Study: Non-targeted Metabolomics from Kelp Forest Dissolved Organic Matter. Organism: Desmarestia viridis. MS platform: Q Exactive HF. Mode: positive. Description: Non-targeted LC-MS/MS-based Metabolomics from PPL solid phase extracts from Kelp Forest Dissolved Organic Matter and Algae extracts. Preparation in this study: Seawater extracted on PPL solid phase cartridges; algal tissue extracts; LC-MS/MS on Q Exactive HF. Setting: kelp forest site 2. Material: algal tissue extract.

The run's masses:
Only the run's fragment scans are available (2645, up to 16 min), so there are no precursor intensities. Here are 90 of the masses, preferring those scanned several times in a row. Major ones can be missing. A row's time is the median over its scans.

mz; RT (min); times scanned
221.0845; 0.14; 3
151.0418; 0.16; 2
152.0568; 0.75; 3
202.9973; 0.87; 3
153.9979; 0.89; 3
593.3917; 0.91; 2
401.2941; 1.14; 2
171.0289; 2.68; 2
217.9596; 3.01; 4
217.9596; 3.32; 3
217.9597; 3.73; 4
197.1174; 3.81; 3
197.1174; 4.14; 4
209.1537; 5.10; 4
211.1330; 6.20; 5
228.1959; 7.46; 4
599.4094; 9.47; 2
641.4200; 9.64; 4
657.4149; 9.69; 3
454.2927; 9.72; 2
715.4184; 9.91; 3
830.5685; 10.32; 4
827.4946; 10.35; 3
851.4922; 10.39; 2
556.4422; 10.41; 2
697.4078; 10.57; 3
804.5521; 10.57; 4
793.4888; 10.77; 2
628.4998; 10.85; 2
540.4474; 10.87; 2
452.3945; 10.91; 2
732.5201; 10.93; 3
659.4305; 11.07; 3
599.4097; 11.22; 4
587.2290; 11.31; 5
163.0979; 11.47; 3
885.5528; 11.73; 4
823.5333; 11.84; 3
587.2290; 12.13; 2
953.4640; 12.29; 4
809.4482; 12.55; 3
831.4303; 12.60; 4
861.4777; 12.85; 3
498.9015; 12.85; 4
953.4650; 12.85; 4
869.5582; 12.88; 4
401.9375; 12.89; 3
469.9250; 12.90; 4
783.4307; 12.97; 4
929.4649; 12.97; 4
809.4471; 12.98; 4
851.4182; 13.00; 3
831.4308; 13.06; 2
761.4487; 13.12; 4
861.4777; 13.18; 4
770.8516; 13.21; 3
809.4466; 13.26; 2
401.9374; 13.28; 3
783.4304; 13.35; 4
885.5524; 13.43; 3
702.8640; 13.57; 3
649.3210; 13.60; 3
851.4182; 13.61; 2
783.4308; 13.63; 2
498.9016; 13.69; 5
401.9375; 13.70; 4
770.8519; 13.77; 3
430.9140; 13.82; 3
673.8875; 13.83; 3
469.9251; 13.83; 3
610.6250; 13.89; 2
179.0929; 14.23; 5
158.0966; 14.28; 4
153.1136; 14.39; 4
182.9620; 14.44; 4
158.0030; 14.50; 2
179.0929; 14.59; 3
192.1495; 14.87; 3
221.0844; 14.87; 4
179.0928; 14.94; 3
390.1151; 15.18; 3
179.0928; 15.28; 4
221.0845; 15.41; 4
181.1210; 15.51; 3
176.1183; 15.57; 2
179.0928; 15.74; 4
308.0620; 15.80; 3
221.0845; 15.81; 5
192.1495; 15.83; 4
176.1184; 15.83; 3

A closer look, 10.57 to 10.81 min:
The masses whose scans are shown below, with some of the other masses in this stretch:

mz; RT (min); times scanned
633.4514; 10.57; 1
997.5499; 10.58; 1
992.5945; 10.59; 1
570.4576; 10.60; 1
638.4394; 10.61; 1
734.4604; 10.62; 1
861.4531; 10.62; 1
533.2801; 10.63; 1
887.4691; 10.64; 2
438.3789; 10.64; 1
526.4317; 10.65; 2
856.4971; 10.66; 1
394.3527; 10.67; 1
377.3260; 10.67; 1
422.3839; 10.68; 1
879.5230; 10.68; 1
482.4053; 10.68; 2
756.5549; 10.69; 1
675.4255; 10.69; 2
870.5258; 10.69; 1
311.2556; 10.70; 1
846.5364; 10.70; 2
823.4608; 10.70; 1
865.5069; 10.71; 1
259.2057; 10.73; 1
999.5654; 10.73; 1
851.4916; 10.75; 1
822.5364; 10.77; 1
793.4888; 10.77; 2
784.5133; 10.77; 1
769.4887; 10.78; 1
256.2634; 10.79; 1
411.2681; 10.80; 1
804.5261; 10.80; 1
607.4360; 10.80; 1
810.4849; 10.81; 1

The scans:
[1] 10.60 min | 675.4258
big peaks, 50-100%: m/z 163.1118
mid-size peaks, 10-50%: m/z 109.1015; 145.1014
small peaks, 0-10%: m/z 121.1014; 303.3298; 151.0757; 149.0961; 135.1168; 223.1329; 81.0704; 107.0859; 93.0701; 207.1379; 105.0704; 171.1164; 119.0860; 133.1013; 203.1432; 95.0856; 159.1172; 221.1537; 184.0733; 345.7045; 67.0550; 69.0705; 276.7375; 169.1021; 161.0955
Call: [M+H]+ of C42H58O7; a weak lead is CC(=O)OC1CC(C)(C)C(=C=CC(=CC=CC(C)=CC=CC=C(C)C=CC=C(C)C(=O)CC23OC2(C)CC(O)CC3(C)C)CO)C(C)(O)C1 or something close to it. Confidence 0.51. Class: Prenol lipids. This scan alone may not settle the call.
Possible structures for C42H58O7 [M+H]+ (probability):
CC(=O)OC1CC(C)(C)C(=C=CC(=CC=CC(C)=CC=CC=C(C)C=CC=C(C)C(=O)CC23OC2(C)CC(O)CC3(C)C)CO)C(C)(O)C1 0.21
CC(=O)OC1CC(C)(C)C(=C2OC2C(C)=CC=CC(C)=CC=CC=C(C)C=CC=C(C)C(=O)CC23OC2(C)CC(O)CC3(C)C)C(C)(O)C1 0.03
none of these 0.76

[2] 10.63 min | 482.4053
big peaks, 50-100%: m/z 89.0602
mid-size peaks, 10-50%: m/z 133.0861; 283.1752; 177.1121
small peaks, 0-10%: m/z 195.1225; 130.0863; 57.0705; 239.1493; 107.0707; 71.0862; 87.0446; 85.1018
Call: Ion C25H56NO7+, likely [M+NH4]+ of C25H52O7; structure open. Confidence 0.89.
Possible structures for C25H52O7 [M+NH4]+ (probability):
CCCCCCCCCCCCCOCCOCCOCCOCCOCCOCCO 0.27
CCCCCCCCCCCC(C)OCCOCCOCCOCCOCCOCCO (in silico) 0.08
none of these 0.65

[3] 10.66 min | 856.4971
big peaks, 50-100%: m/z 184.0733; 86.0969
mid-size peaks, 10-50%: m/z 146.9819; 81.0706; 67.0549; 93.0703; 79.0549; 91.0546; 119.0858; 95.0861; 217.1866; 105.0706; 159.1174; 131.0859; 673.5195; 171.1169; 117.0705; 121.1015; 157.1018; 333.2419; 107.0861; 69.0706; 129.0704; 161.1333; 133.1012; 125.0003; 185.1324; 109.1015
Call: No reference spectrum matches. Formula: undetermined. Small ions: 93.0703 C7H9+, 86.0969 C5H12N+, 81.0706 C6H9+, 79.0549 C6H7+, 67.0549 C5H7+.

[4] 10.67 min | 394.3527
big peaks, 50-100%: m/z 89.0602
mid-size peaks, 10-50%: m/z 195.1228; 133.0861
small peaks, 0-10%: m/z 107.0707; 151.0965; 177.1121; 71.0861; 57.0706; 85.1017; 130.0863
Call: Ion C21H48NO5+, likely [M+NH4]+ of C21H44O5; structure open. Confidence 0.98.
Possible structures for C21H44O5 [M+NH4]+ (probability):
2-[2-[2-(2-tridecoxyethoxy)ethoxy]ethoxy]ethanol, CCCCCCCCCCCCCOCCOCCOCCOCCO 0.13
2-[2-[2-(2-tridecan-7-yloxyethoxy)ethoxy]ethoxy]ethanol, CCCCCCC(CCCCCC)OCCOCCOCCOCCO 0.06
CCCCCCCCCCCC(C)OCCOCCOCCOCCO (in silico) 0.04
none of these 0.77

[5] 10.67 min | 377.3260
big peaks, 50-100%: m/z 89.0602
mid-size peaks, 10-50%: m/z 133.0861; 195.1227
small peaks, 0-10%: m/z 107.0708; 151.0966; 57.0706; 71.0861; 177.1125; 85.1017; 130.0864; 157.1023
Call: Appears at about the same time as scan 4, and the two masses fit one molecule, C21H44O5, as [M+NH4]+ there and [M+H]+ here. [M+H]+ of C21H44O5; a weak lead is 2-[2-[2-(2-tridecoxyethoxy)ethoxy]ethoxy]ethanol, CCCCCCCCCCCCCOCCOCCOCCOCCO or something close to it. Confidence 0.58.

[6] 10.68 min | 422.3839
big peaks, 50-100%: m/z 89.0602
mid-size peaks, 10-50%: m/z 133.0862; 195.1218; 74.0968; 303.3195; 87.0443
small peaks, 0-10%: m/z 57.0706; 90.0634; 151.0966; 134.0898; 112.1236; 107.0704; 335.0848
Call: [M+NH4]+ of C23H48O5; a weak lead is 2-[2-[2-(2-pentadecoxyethoxy)ethoxy]ethoxy]ethanol, CCCCCCCCCCCCCCCOCCOCCOCCOCCO or something close to it. Confidence 0.50.

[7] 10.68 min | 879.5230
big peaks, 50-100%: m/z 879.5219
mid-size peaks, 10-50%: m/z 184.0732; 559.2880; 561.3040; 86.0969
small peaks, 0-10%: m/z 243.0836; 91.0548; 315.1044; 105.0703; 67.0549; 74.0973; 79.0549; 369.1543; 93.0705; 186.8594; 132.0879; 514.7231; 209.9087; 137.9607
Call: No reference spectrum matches. Formula: undetermined. Small ions: 105.0703 C8H9+, 91.0548 C7H7+, 86.0969 C5H12N+, 79.0549 C6H7+, 67.0549 C5H7+. Often a marker: 91.0548 (benzyl or tropylium); isomers are possible.

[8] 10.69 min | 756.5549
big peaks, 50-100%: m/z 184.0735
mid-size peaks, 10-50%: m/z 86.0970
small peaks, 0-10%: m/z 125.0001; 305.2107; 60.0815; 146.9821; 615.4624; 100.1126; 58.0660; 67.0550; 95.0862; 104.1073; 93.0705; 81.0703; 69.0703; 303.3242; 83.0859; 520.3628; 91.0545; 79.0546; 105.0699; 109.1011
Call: Lipid PC 34:3 (C42H78NO8P, [M+H]+); chains and positions are not fixed. Confidence 0.95.

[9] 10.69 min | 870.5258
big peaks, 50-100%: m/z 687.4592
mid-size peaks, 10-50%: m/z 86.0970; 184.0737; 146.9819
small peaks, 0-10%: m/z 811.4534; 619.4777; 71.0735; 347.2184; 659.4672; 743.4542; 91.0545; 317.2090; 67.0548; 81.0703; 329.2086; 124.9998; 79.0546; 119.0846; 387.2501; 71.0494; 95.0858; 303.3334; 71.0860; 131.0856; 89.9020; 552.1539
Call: Ion formula probably C47H78NNaO10P+. This ion alone may not settle the call. Confidence 0.70.

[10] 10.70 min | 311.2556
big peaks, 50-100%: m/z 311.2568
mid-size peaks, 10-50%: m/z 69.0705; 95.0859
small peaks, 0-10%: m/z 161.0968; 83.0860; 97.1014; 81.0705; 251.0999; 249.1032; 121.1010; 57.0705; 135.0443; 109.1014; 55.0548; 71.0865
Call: Ion C17H36NaO3+, likely [M+Na]+ of C17H36O3; structure open. This ion alone may not settle the call. Confidence 0.88.

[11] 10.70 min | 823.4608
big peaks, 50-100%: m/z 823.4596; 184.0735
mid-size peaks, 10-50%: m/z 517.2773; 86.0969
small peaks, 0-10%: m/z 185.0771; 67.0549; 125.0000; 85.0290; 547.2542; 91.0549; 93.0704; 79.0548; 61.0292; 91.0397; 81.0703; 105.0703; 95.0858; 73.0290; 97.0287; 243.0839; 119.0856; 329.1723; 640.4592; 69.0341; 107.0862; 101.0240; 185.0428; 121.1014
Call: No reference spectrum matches. Formula: undetermined. Small ions: 93.0704 C7H9+, 91.0549 C7H7+, 86.0969 C5H12N+, 85.0290 C4H5O2+, 67.0549 C5H7+.

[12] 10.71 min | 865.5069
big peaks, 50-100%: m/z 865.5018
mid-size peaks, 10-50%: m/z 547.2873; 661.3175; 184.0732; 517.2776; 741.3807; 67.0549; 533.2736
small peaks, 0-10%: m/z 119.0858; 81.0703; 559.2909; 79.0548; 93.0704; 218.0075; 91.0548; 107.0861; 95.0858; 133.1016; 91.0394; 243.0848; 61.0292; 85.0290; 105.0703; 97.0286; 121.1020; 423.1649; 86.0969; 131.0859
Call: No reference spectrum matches. Formula: undetermined. Small ions: 119.0858 C9H11+, 93.0704 C7H9+, 81.0703 C6H9+, 79.0548 C6H7+, 67.0549 C5H7+.

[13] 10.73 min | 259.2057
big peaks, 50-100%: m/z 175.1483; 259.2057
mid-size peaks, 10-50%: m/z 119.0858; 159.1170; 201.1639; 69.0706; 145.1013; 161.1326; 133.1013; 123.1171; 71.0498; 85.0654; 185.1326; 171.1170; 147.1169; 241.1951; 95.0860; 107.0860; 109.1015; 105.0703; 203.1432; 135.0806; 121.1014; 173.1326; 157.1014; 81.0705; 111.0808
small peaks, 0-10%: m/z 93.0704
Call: Ion formula C18H27O+; adduct and structure open. Confidence 1.00.

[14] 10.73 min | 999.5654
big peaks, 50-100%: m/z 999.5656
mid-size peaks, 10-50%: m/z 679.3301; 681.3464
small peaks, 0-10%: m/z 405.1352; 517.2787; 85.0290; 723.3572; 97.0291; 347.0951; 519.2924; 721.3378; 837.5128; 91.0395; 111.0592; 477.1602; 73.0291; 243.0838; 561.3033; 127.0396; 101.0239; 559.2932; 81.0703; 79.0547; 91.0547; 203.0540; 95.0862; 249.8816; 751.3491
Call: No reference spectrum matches. Formula: undetermined. Small ions: 127.0396 C6H7O3+, 97.0291 C5H5O2+, 91.0395 C3H7O3+, 85.0290 C4H5O2+, 73.0291 C3H5O2+.

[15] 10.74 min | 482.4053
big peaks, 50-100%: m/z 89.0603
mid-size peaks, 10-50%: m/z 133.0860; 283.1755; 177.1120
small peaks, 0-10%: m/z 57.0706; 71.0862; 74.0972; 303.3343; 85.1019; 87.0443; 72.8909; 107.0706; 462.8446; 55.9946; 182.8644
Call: Ion C25H56NO7+, likely [M+NH4]+ of C25H52O7; structure open. Confidence 0.90. Class: Organooxygen compounds.
Possible structures for C25H52O7 [M+NH4]+ (probability):
CCCCCCCCCCCCCOCCOCCOCCOCCOCCOCCO 0.28
CCCCCCCCCCCC(C)OCCOCCOCCOCCOCCOCCO (in silico) 0.06
none of these 0.66

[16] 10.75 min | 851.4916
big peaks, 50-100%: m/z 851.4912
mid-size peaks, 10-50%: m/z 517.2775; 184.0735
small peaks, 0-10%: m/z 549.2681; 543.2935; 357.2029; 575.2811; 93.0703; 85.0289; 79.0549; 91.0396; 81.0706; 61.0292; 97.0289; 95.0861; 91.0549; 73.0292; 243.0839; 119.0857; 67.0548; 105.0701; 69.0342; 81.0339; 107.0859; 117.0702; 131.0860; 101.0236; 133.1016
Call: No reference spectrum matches. Formula: undetermined. Small ions: 93.0703 C7H9+, 91.0396 C3H7O3+, 85.0289 C4H5O2+, 81.0706 C6H9+, 79.0549 C6H7+.

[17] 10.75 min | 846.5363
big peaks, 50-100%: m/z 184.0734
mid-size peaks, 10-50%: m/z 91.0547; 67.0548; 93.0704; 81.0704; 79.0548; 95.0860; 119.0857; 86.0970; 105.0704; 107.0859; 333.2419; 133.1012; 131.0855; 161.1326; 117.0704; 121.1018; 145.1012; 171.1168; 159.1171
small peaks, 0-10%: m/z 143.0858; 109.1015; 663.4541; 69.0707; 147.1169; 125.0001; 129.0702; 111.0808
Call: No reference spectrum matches. Formula: undetermined. Small ions: 93.0704 C7H9+, 91.0547 C7H7+, 81.0704 C6H9+, 79.0548 C6H7+, 67.0548 C5H7+. Often a marker: 91.0547 (benzyl or tropylium); isomers are possible.

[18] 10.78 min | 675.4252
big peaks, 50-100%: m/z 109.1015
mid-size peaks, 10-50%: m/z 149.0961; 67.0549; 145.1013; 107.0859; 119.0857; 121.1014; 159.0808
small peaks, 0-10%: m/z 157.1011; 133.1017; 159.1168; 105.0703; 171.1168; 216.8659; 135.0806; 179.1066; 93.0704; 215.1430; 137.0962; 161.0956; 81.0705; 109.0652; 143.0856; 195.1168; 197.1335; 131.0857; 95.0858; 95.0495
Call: [M+H]+ of C42H58O7; a weak lead is CC(=O)OC1CC(C)(C)C(=C=CC(=CC=CC(C)=CC=CC=C(C)C=CC=C(C)C(=O)CC23OC2(C)CC(O)CC3(C)C)CO)C(C)(O)C1 or something close to it. Confidence 0.52.
Possible structures for C42H58O7 [M+H]+ (probability):
CC(=O)OC1CC(C)(C)C(=C=CC(=CC=CC(C)=CC=CC=C(C)C=CC=C(C)C(=O)CC23OC2(C)CC(O)CC3(C)C)CO)C(C)(O)C1 0.26
CC(=O)OC1CC(C)(C)C(=C2OC2C(C)=CC=CC(C)=CC=CC=C(C)C=CC=C(C)C(=O)CC23OC2(C)CC(O)CC3(C)C)C(C)(O)C1 0.04
none of these 0.70

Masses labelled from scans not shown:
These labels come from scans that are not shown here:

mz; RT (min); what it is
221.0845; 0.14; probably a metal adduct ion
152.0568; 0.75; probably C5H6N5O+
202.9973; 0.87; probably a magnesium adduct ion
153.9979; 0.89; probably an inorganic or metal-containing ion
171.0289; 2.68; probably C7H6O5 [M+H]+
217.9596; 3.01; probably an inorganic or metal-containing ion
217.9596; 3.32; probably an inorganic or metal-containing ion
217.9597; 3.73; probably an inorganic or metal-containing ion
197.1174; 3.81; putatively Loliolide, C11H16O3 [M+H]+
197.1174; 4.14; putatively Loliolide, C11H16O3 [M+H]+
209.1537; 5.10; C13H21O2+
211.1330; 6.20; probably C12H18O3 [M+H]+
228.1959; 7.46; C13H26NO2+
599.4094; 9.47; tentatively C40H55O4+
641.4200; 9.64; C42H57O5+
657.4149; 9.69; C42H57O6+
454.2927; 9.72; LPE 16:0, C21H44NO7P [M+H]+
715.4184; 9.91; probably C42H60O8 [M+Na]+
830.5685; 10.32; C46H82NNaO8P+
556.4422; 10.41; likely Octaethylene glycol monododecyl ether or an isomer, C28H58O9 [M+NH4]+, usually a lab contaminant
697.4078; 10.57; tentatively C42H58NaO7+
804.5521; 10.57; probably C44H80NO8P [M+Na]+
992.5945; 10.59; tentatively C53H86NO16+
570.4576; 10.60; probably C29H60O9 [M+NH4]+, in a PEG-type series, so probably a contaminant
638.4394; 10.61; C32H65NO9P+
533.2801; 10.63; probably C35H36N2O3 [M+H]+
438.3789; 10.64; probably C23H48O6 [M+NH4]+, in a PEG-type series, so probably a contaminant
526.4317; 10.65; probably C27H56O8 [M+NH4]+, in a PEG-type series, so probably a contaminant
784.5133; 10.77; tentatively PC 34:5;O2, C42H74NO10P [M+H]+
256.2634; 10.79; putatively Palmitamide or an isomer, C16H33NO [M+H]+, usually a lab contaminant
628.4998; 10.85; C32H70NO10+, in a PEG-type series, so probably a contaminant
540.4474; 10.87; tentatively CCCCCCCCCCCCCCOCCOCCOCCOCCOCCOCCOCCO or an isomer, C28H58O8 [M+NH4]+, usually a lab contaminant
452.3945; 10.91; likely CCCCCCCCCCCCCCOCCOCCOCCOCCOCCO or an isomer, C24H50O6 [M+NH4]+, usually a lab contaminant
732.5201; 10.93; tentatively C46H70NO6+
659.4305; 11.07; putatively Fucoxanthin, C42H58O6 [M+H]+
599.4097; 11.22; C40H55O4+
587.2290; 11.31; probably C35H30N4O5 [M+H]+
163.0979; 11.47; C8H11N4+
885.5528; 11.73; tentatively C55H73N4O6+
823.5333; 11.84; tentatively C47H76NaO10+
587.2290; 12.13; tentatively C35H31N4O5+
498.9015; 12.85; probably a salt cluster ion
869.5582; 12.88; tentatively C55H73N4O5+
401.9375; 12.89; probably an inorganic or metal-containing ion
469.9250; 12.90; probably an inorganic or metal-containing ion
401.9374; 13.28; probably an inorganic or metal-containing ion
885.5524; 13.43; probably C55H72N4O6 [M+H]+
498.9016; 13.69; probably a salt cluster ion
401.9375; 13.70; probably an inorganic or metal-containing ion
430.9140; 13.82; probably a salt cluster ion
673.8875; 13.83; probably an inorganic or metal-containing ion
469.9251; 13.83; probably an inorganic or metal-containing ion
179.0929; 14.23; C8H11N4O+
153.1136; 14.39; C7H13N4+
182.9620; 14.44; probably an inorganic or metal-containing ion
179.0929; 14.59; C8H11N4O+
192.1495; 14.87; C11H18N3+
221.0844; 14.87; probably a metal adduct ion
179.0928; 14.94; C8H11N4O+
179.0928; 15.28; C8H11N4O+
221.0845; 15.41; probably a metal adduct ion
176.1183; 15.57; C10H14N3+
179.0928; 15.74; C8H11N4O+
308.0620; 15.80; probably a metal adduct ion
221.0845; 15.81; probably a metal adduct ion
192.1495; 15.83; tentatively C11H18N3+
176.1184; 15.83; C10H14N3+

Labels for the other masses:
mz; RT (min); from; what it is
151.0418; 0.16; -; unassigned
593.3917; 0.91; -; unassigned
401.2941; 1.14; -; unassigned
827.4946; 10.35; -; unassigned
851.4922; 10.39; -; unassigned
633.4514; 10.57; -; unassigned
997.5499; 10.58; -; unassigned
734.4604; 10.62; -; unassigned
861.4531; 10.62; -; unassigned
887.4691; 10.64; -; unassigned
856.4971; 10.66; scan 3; unassigned
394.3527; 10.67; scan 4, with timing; probably [M+NH4]+ of the molecule that gives 377.3260 (C21H44O5), usually a lab contaminant
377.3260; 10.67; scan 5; tentatively 2-[2-[2-(2-tridecoxyethoxy)ethoxy]ethoxy]ethanol or an isomer, C21H44O5 [M+H]+, usually a lab contaminant
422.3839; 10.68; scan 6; tentatively 2-[2-[2-(2-pentadecoxyethoxy)ethoxy]ethoxy]ethanol or an isomer, C23H48O5 [M+NH4]+, usually a lab contaminant
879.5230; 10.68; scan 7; unassigned
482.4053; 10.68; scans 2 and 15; probably C25H52O7 [M+NH4]+, in a PEG-type series, so probably a contaminant
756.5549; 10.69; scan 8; PC 34:3, C42H78NO8P [M+H]+
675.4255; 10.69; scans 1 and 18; tentatively CC(=O)OC1CC(C)(C)C(=C=CC(=CC=CC(C)=CC=CC=C(C)C=CC=C(C)C(=O)CC23OC2(C)CC(O)CC3(C)C)CO)C(C)(O)C1 or an isomer, C42H58O7 [M+H]+
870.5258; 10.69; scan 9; tentatively C47H78NNaO10P+
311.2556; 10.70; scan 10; probably C17H36O3 [M+Na]+
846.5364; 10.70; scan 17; unassigned
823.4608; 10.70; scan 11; unassigned
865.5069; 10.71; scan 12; unassigned
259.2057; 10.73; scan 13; C18H27O+
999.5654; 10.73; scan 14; unassigned
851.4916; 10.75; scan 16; unassigned
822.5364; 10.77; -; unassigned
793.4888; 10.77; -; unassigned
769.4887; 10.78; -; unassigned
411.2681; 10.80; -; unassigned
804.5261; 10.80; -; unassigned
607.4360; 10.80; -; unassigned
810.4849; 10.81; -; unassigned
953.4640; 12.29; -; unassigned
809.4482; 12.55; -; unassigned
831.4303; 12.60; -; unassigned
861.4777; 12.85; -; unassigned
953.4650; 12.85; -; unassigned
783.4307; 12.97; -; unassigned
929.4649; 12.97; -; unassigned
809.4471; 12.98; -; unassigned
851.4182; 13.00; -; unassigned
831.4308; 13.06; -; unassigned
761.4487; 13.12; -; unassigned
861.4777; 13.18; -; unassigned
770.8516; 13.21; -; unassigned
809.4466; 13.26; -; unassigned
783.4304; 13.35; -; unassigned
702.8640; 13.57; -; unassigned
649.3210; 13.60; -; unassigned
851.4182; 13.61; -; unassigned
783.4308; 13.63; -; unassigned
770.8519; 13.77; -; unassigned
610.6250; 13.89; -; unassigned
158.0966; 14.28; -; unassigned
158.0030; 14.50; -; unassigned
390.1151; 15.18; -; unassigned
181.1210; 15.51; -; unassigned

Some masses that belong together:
- At 10.67 min, 2 masses probably come from one molecule, tentatively 2-[2-[2-(2-tridecoxyethoxy)ethoxy]ethoxy]ethanol or an isomer (C21H44O5), usually a lab contaminant: 377.3260 [M+H]+ and 394.3527 [M+NH4]+.